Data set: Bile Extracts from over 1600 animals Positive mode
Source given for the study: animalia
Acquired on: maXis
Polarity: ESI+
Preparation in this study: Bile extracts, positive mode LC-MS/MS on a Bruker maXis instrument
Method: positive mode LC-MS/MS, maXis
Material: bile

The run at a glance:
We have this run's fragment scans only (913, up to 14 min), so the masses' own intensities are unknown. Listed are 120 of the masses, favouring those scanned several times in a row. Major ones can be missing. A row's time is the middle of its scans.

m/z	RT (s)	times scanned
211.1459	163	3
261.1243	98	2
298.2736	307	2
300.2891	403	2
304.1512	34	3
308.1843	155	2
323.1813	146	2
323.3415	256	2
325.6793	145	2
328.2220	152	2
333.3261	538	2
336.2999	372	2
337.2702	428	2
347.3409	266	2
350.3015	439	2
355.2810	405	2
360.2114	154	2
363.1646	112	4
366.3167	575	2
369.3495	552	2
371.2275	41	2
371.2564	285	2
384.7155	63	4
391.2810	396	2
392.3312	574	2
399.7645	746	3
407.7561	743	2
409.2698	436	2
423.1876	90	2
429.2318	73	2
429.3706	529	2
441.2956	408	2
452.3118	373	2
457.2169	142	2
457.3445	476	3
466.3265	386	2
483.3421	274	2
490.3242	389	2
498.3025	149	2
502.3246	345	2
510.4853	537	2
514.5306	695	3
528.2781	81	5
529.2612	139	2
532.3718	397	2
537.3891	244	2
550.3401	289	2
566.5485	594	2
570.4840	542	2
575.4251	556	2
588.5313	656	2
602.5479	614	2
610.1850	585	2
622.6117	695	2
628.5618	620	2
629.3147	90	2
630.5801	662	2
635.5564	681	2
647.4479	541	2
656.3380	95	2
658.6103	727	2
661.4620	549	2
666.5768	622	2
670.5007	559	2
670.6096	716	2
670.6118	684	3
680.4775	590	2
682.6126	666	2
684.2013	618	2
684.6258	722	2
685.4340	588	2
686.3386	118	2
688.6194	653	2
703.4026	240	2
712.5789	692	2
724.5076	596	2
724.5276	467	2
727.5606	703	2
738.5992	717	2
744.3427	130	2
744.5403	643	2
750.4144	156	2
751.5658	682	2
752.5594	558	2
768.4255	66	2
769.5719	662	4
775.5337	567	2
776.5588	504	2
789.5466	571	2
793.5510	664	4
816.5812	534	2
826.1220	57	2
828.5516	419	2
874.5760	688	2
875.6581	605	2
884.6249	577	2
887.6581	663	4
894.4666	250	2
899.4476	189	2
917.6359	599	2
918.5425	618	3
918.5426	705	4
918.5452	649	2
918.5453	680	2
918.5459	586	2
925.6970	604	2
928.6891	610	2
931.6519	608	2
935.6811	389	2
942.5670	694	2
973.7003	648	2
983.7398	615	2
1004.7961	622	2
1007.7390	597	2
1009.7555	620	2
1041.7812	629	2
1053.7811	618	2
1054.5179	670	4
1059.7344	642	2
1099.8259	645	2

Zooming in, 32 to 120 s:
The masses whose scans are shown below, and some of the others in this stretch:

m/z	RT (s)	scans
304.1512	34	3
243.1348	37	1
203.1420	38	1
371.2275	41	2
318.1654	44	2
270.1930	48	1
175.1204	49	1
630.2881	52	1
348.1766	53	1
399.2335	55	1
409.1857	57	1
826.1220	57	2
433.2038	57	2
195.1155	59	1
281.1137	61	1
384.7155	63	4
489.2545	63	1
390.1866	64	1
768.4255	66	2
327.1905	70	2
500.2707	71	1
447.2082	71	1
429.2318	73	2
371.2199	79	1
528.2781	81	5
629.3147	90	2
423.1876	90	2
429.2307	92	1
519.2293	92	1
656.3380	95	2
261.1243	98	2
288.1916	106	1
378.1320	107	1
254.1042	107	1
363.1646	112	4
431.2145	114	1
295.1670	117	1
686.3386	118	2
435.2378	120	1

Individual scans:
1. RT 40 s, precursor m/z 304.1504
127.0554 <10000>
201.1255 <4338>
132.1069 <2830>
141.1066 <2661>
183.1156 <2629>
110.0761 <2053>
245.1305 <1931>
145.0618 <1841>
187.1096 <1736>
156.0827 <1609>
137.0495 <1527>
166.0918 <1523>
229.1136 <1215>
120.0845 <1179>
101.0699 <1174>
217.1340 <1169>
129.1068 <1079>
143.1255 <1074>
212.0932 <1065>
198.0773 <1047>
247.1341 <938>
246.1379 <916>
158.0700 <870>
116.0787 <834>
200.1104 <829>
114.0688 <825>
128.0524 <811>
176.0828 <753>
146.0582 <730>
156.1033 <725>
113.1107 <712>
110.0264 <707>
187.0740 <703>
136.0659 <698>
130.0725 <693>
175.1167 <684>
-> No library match. No confident formula. Fragments with one fitting formula: 156.1033 C8H14NO2+, 156.0827 C11H10N+, 127.0554 C10H7+.

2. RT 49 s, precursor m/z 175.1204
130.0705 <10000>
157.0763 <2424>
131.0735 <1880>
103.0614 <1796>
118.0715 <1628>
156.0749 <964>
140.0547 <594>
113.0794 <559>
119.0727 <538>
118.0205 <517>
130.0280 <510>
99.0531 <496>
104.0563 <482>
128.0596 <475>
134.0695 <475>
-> Best ion formula, uncertain: C9H16N2Na+. Some main peaks are unassigned, so the spectrum may be mixed.

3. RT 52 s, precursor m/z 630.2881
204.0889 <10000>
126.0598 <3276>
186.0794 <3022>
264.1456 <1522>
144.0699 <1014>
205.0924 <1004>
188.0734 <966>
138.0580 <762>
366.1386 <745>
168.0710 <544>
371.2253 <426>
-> Best ion formula, uncertain: C33H44NO11+.
Assigned peaks:
  204.0889 = C8H14NO5+
  264.1456 = C11H22NO6+
  366.1386 = C14H24NO10+
  371.2253 = C23H31O4+

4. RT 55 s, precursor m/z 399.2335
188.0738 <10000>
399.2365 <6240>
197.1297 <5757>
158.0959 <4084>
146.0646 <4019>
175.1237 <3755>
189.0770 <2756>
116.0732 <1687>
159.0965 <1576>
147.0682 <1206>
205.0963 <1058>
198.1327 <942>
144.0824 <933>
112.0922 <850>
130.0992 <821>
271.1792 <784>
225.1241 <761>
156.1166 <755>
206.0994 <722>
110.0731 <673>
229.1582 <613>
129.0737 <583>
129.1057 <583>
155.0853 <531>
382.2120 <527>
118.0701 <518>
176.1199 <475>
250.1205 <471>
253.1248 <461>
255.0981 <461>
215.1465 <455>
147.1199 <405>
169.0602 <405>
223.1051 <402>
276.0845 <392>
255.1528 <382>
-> Best ion formula, uncertain: C17H31N6O5+.

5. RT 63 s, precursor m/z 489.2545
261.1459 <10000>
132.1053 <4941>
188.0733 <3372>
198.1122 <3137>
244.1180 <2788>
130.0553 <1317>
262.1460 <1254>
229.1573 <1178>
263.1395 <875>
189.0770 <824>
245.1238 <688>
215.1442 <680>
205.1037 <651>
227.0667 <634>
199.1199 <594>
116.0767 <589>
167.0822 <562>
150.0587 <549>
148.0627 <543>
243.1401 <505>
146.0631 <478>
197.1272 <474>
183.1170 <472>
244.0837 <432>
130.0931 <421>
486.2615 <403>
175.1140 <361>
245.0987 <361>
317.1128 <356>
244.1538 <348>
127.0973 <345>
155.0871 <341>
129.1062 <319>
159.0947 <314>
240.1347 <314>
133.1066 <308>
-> C21H37N4O9+; most likely C21H36N4O9 as [M+H]+. No structure assigned.
Assigned peaks:
  167.0822 = C8H11N2O2+
  183.1170 = C14H15+
  199.1199 = C8H15N4O2+
  205.1037 = C16H13+
  215.1442 = C15H19O+
  227.0667 = C9H11N2O5+
  229.1573 = C11H21N2O3+
  243.1401 = C16H19O2+
  244.0837 = C10H14NO6+
  244.1180 = C11H18NO5+
  261.1459 = C11H21N2O5+
  262.1460 = C15H20NO3+
  263.1395 = C14H19N2O3+

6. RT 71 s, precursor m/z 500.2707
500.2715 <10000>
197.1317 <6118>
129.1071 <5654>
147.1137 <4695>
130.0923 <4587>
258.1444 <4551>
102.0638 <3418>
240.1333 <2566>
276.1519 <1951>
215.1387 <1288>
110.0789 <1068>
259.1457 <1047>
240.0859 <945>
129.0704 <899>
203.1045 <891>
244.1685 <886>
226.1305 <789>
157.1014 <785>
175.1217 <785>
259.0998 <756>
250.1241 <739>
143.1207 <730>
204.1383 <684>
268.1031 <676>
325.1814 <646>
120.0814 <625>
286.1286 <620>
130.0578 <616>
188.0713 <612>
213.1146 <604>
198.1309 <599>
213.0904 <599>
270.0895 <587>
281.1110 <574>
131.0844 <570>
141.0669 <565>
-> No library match. No confident formula. Fragments with one fitting formula: 129.0704 C10H9+, 120.0814 C8H10N+.

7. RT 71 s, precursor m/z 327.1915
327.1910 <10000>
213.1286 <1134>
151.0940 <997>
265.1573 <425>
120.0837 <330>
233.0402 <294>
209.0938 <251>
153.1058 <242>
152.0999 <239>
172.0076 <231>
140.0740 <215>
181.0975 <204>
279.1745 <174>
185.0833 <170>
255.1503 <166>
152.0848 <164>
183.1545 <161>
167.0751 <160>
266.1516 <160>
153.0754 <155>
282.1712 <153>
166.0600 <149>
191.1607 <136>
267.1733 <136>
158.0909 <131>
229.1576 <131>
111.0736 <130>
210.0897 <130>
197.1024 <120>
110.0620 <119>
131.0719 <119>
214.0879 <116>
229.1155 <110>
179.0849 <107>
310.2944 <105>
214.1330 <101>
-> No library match. No confident formula. Losses from the precursor: CH3NO to 282.1712, C2H4O2 to 267.1733.

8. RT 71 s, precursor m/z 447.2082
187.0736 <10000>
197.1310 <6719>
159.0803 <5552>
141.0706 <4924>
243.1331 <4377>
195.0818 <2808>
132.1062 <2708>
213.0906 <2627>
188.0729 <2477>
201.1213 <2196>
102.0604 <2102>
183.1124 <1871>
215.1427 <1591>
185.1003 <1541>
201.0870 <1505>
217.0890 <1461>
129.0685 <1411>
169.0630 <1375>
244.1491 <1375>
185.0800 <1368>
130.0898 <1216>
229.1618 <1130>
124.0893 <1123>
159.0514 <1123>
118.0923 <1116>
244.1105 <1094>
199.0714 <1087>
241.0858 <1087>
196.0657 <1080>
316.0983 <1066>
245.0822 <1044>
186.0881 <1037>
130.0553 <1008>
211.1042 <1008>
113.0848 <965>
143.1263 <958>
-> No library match. No confident formula. Fragments with one fitting formula: 141.0706 C11H9+.

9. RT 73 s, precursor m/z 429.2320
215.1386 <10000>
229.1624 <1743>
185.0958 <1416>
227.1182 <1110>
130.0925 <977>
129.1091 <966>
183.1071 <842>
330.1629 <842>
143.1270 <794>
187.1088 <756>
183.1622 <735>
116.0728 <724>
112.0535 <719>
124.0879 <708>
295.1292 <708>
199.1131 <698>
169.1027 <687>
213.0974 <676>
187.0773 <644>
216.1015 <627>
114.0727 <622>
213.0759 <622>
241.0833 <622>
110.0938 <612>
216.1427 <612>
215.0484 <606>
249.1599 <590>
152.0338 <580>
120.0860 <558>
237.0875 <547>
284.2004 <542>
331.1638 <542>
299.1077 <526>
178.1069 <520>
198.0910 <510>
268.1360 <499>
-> C19H33N4O7+; most likely C19H32N4O7 as [M+H]+. No structure assigned. A better scan would help confirm this.
Ranked candidates for C19H32N4O7 [M+H]+:
  0.11 CC(C)C(N)C(=O)NC(CC(=O)O)C(=O)N1CCCC1C(=O)NC(C(=O)O)C(C)C (in silico)
  0.89 none of these
Assigned peaks:
  124.0879 = C6H10N3+
  169.1027 = C13H13+
  183.1622 = C9H19N4+
  187.0773 = C12H11O2+
  187.1088 = C8H15N2O3+
  199.1131 = C14H15O+
  213.0759 = C10H13O5+
  213.0974 = C7H17O7+
  215.1386 = C10H19N2O3+
  227.1182 = C14H15N2O+
  237.0875 = C11H13N2O4+
  241.0833 = C10H13N2O5+
  249.1599 = C14H21N2O2+
  268.1360 = C17H18NO2+
  295.1292 = C14H19N2O5+
  331.1638 = C13H23N4O6+

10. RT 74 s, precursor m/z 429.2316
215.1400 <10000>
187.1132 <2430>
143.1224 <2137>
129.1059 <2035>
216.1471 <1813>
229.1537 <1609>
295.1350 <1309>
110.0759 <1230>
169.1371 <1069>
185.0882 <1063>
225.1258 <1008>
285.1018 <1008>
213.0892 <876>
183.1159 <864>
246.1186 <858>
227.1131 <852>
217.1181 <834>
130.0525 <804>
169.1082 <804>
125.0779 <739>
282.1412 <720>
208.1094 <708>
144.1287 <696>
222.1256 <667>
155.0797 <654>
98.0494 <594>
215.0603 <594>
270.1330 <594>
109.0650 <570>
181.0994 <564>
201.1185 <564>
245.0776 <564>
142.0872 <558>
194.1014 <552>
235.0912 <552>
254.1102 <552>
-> C19H33N4O7+; most likely C19H32N4O7 as [M+H]+. No structure assigned. A better scan would help confirm this.
Ranked candidates for C19H32N4O7 [M+H]+:
  0.11 CC(C)C(N)C(=O)NC(CC(=O)O)C(=O)N1CCCC1C(=O)NC(C(=O)O)C(C)C (in silico)
  0.89 none of these
Assigned peaks:
  109.0650 = C7H9O+
  142.0872 = C7H12NO2+
  169.1082 = C7H13N4O+
  181.0994 = C9H13N2O2+
  187.1132 = C13H15O+
  208.1094 = C10H14N3O2+
  213.0892 = C9H13N2O4+
  215.1400 = C10H19N2O3+
  217.1181 = C9H17N2O4+
  222.1256 = C11H16N3O2+
  225.1258 = C11H17N2O3+
  245.0776 = C9H13N2O6+

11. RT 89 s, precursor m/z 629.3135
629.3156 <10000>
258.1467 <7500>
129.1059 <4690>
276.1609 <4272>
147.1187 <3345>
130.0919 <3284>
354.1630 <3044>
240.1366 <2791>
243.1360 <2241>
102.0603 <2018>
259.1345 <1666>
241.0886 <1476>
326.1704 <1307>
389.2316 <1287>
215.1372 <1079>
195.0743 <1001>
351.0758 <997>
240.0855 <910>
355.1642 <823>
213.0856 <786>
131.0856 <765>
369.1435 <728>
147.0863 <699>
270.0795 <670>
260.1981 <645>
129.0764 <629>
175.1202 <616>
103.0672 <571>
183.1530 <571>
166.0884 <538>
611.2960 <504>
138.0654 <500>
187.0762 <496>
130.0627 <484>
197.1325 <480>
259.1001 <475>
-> Best ion formula, uncertain: C27H45N6O11+.
Assigned peaks:
  129.0764 = C4H9N4O+
  131.0856 = C10H11+
  147.1187 = C11H15+
  175.1202 = C6H15N4O2+
  187.0762 = C12H11O2+
  195.0743 = C4H11N4O5+
  197.1325 = C15H17+
  258.1467 = C11H20N3O4+
  259.1345 = C16H19O3+
  260.1981 = C12H26N3O3+
  276.1609 = C16H22NO3+
  354.1630 = C11H24N5O8+
  629.3156 = C27H45N6O11+ (precursor)

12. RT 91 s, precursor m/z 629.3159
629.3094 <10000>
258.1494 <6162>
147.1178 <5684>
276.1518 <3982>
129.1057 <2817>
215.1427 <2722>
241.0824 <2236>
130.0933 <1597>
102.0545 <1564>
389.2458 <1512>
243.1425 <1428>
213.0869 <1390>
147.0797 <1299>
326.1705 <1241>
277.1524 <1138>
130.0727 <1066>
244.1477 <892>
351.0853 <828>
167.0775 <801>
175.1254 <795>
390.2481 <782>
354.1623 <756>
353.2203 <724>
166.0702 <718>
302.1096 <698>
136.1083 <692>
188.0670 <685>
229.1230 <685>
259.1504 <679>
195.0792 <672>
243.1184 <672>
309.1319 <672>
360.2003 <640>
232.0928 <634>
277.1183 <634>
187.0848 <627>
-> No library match. No confident formula. Fragments with one fitting formula: 147.1178 C11H15+, 102.0545 C4H8NO2+.

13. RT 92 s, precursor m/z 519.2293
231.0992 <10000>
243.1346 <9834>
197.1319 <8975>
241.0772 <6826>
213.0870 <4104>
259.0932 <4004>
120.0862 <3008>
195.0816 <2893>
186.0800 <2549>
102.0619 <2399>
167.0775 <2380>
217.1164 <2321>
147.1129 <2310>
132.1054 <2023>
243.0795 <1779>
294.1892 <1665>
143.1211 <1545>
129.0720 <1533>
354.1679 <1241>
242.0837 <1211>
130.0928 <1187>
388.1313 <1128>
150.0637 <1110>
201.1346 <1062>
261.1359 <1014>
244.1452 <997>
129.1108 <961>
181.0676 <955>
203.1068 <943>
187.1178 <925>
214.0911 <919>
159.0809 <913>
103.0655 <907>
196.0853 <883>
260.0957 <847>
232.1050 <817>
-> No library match. No confident formula. Fragments with one fitting formula: 147.1129 C6H15N2O2+.

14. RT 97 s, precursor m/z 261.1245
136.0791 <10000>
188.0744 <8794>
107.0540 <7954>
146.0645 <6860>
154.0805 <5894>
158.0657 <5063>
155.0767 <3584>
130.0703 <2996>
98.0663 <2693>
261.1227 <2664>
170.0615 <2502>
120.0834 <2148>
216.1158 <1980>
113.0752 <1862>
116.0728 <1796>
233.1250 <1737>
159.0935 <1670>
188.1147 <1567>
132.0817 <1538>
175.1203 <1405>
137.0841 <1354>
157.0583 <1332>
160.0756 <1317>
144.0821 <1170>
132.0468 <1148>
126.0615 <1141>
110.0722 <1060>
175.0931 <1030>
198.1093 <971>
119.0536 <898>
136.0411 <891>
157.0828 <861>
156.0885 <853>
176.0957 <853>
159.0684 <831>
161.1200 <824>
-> Best ion formula, uncertain: C14H17N2O3+. The call may need more than this one scan. Some main peaks are unassigned, so the spectrum may be mixed.

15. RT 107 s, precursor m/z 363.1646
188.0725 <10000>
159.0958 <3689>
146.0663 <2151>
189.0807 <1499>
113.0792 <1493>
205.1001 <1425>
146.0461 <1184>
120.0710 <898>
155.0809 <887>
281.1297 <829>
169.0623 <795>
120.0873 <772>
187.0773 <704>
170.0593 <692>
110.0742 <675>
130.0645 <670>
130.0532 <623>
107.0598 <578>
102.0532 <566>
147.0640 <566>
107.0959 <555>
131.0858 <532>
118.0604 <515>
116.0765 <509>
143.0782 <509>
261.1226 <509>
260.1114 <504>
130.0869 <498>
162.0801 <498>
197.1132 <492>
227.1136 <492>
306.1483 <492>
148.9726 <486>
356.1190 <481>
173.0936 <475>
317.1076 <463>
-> [M+H]+ of C17H22N4O5; a weak lead is CC(O)C(NC(=O)CN)C(=O)NC(Cc1c[nH]c2ccccc12)C(=O)O or something close to it. Class: Carboxylic acids and derivatives. A better scan would help confirm this.
Assigned peaks:
  107.0598 = C6H7N2+
  118.0604 = C3H8N3O2+
  130.0645 = C9H8N+
  130.0869 = C6H12NO2+
  131.0858 = C10H11+
  146.0461 = C5H8NO4+
  169.0623 = C7H9N2O3+
  173.0936 = C7H13N2O3+
  187.0773 = C12H11O2+
  188.0725 = C11H10NO2+
  197.1132 = C6H17N2O5+
  227.1136 = C9H15N4O3+

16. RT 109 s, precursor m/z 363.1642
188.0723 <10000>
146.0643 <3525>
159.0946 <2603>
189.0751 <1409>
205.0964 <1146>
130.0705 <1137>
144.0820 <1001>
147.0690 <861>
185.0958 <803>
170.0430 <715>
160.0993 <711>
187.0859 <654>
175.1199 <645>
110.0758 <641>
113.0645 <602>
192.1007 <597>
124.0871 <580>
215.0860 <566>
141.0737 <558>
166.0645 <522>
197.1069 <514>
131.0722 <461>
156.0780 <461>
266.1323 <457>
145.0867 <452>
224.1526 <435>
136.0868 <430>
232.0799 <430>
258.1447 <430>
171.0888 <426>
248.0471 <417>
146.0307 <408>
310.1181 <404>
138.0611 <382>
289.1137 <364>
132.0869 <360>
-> Best ion formula, uncertain: C17H23N4O5+.
Ranked candidates for C17H22N4O5 [M+H]+:
  0.13 CC(O)C(NC(=O)CN)C(=O)NC(Cc1c[nH]c2ccccc12)C(=O)O
  0.07 CC(NC(=O)C(N)CO)C(=O)NC(Cc1c[nH]c2ccccc12)C(=O)O
  0.05 CC(N)C(=O)NC(CO)C(=O)NC(Cc1c[nH]c2ccccc12)C(=O)O
  0.75 none of these
Assigned peaks:
  124.0871 = C6H10N3+
  136.0868 = C7H10N3+
  144.0820 = C10H10N+
  156.0780 = C6H10N3O2+
  171.0888 = C6H11N4O2+
  175.1199 = C6H15N4O2+
  188.0723 = C11H10NO2+
  197.1069 = C13H13N2+
  258.1447 = C11H20N3O4+
  310.1181 = C17H16N3O3+

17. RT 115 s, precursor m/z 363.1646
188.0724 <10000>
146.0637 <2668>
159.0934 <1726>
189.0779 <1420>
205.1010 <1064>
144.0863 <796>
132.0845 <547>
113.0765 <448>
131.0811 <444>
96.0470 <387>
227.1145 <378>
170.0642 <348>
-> Likely CC(O)C(NC(=O)CN)C(=O)NC(Cc1c[nH]c2ccccc12)C(=O)O or a close isomer (C17H22N4O5, [M+H]+). Class: Carboxylic acids and derivatives.
Assigned peaks:
  131.0811 = C5H11N2O2+
  159.0934 = C10H11N2+
  188.0724 = C11H10NO2+

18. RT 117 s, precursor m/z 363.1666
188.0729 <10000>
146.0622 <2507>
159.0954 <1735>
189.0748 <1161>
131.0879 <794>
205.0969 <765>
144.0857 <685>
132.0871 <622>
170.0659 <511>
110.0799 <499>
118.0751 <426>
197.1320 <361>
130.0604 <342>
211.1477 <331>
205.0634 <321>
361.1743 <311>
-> Likely CC(O)C(NC(=O)CN)C(=O)NC(Cc1c[nH]c2ccccc12)C(=O)O or a close isomer (C17H22N4O5, [M+H]+). Class: Carboxylic acids and derivatives.
Assigned peaks:
  188.0729 = C11H10NO2+
  205.0969 = C11H13N2O2+

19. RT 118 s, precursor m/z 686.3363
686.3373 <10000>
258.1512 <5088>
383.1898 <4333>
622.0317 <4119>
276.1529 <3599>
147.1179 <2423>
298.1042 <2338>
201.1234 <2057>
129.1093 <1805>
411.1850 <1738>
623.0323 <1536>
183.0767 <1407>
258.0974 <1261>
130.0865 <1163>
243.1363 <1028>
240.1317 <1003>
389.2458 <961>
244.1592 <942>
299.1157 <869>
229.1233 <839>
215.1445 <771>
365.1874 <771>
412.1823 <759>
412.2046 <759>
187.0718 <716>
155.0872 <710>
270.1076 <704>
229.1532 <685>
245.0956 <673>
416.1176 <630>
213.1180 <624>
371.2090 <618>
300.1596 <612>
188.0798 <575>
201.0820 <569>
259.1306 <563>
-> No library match. No confident formula. Fragments with one fitting formula: 155.0872 C12H11+, 147.1179 C11H15+.

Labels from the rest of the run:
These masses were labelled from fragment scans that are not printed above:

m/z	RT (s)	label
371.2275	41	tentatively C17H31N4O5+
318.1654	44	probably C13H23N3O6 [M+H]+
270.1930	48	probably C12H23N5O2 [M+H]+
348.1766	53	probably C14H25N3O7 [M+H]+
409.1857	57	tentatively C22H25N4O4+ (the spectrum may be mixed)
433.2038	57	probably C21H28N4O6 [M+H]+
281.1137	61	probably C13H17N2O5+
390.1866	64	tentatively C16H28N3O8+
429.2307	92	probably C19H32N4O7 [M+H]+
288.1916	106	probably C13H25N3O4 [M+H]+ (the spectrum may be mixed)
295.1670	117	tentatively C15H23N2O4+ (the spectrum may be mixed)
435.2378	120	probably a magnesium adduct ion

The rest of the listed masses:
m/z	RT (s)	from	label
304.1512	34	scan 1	unknown
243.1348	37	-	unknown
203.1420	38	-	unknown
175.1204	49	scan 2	tentatively C9H16N2Na+ (the spectrum may be mixed)
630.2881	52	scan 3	tentatively C33H44NO11+
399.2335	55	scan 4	tentatively C17H31N6O5+
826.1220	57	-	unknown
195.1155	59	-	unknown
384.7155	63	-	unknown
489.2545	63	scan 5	probably C21H36N4O9 [M+H]+
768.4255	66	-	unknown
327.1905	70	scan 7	unknown
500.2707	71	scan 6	unknown
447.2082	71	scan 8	unknown
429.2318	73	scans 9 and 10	probably C19H32N4O7 [M+H]+
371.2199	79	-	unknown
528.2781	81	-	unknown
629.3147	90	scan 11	tentatively C27H45N6O11+
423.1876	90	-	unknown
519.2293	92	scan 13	unknown
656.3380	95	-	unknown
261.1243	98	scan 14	tentatively C14H17N2O3+ (the spectrum may be mixed)
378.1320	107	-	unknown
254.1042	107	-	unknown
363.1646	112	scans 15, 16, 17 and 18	likely CC(O)C(NC(=O)CN)C(=O)NC(Cc1c[nH]c2ccccc12)C(=O)O or an isomer, C17H22N4O5 [M+H]+
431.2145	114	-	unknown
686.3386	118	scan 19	unknown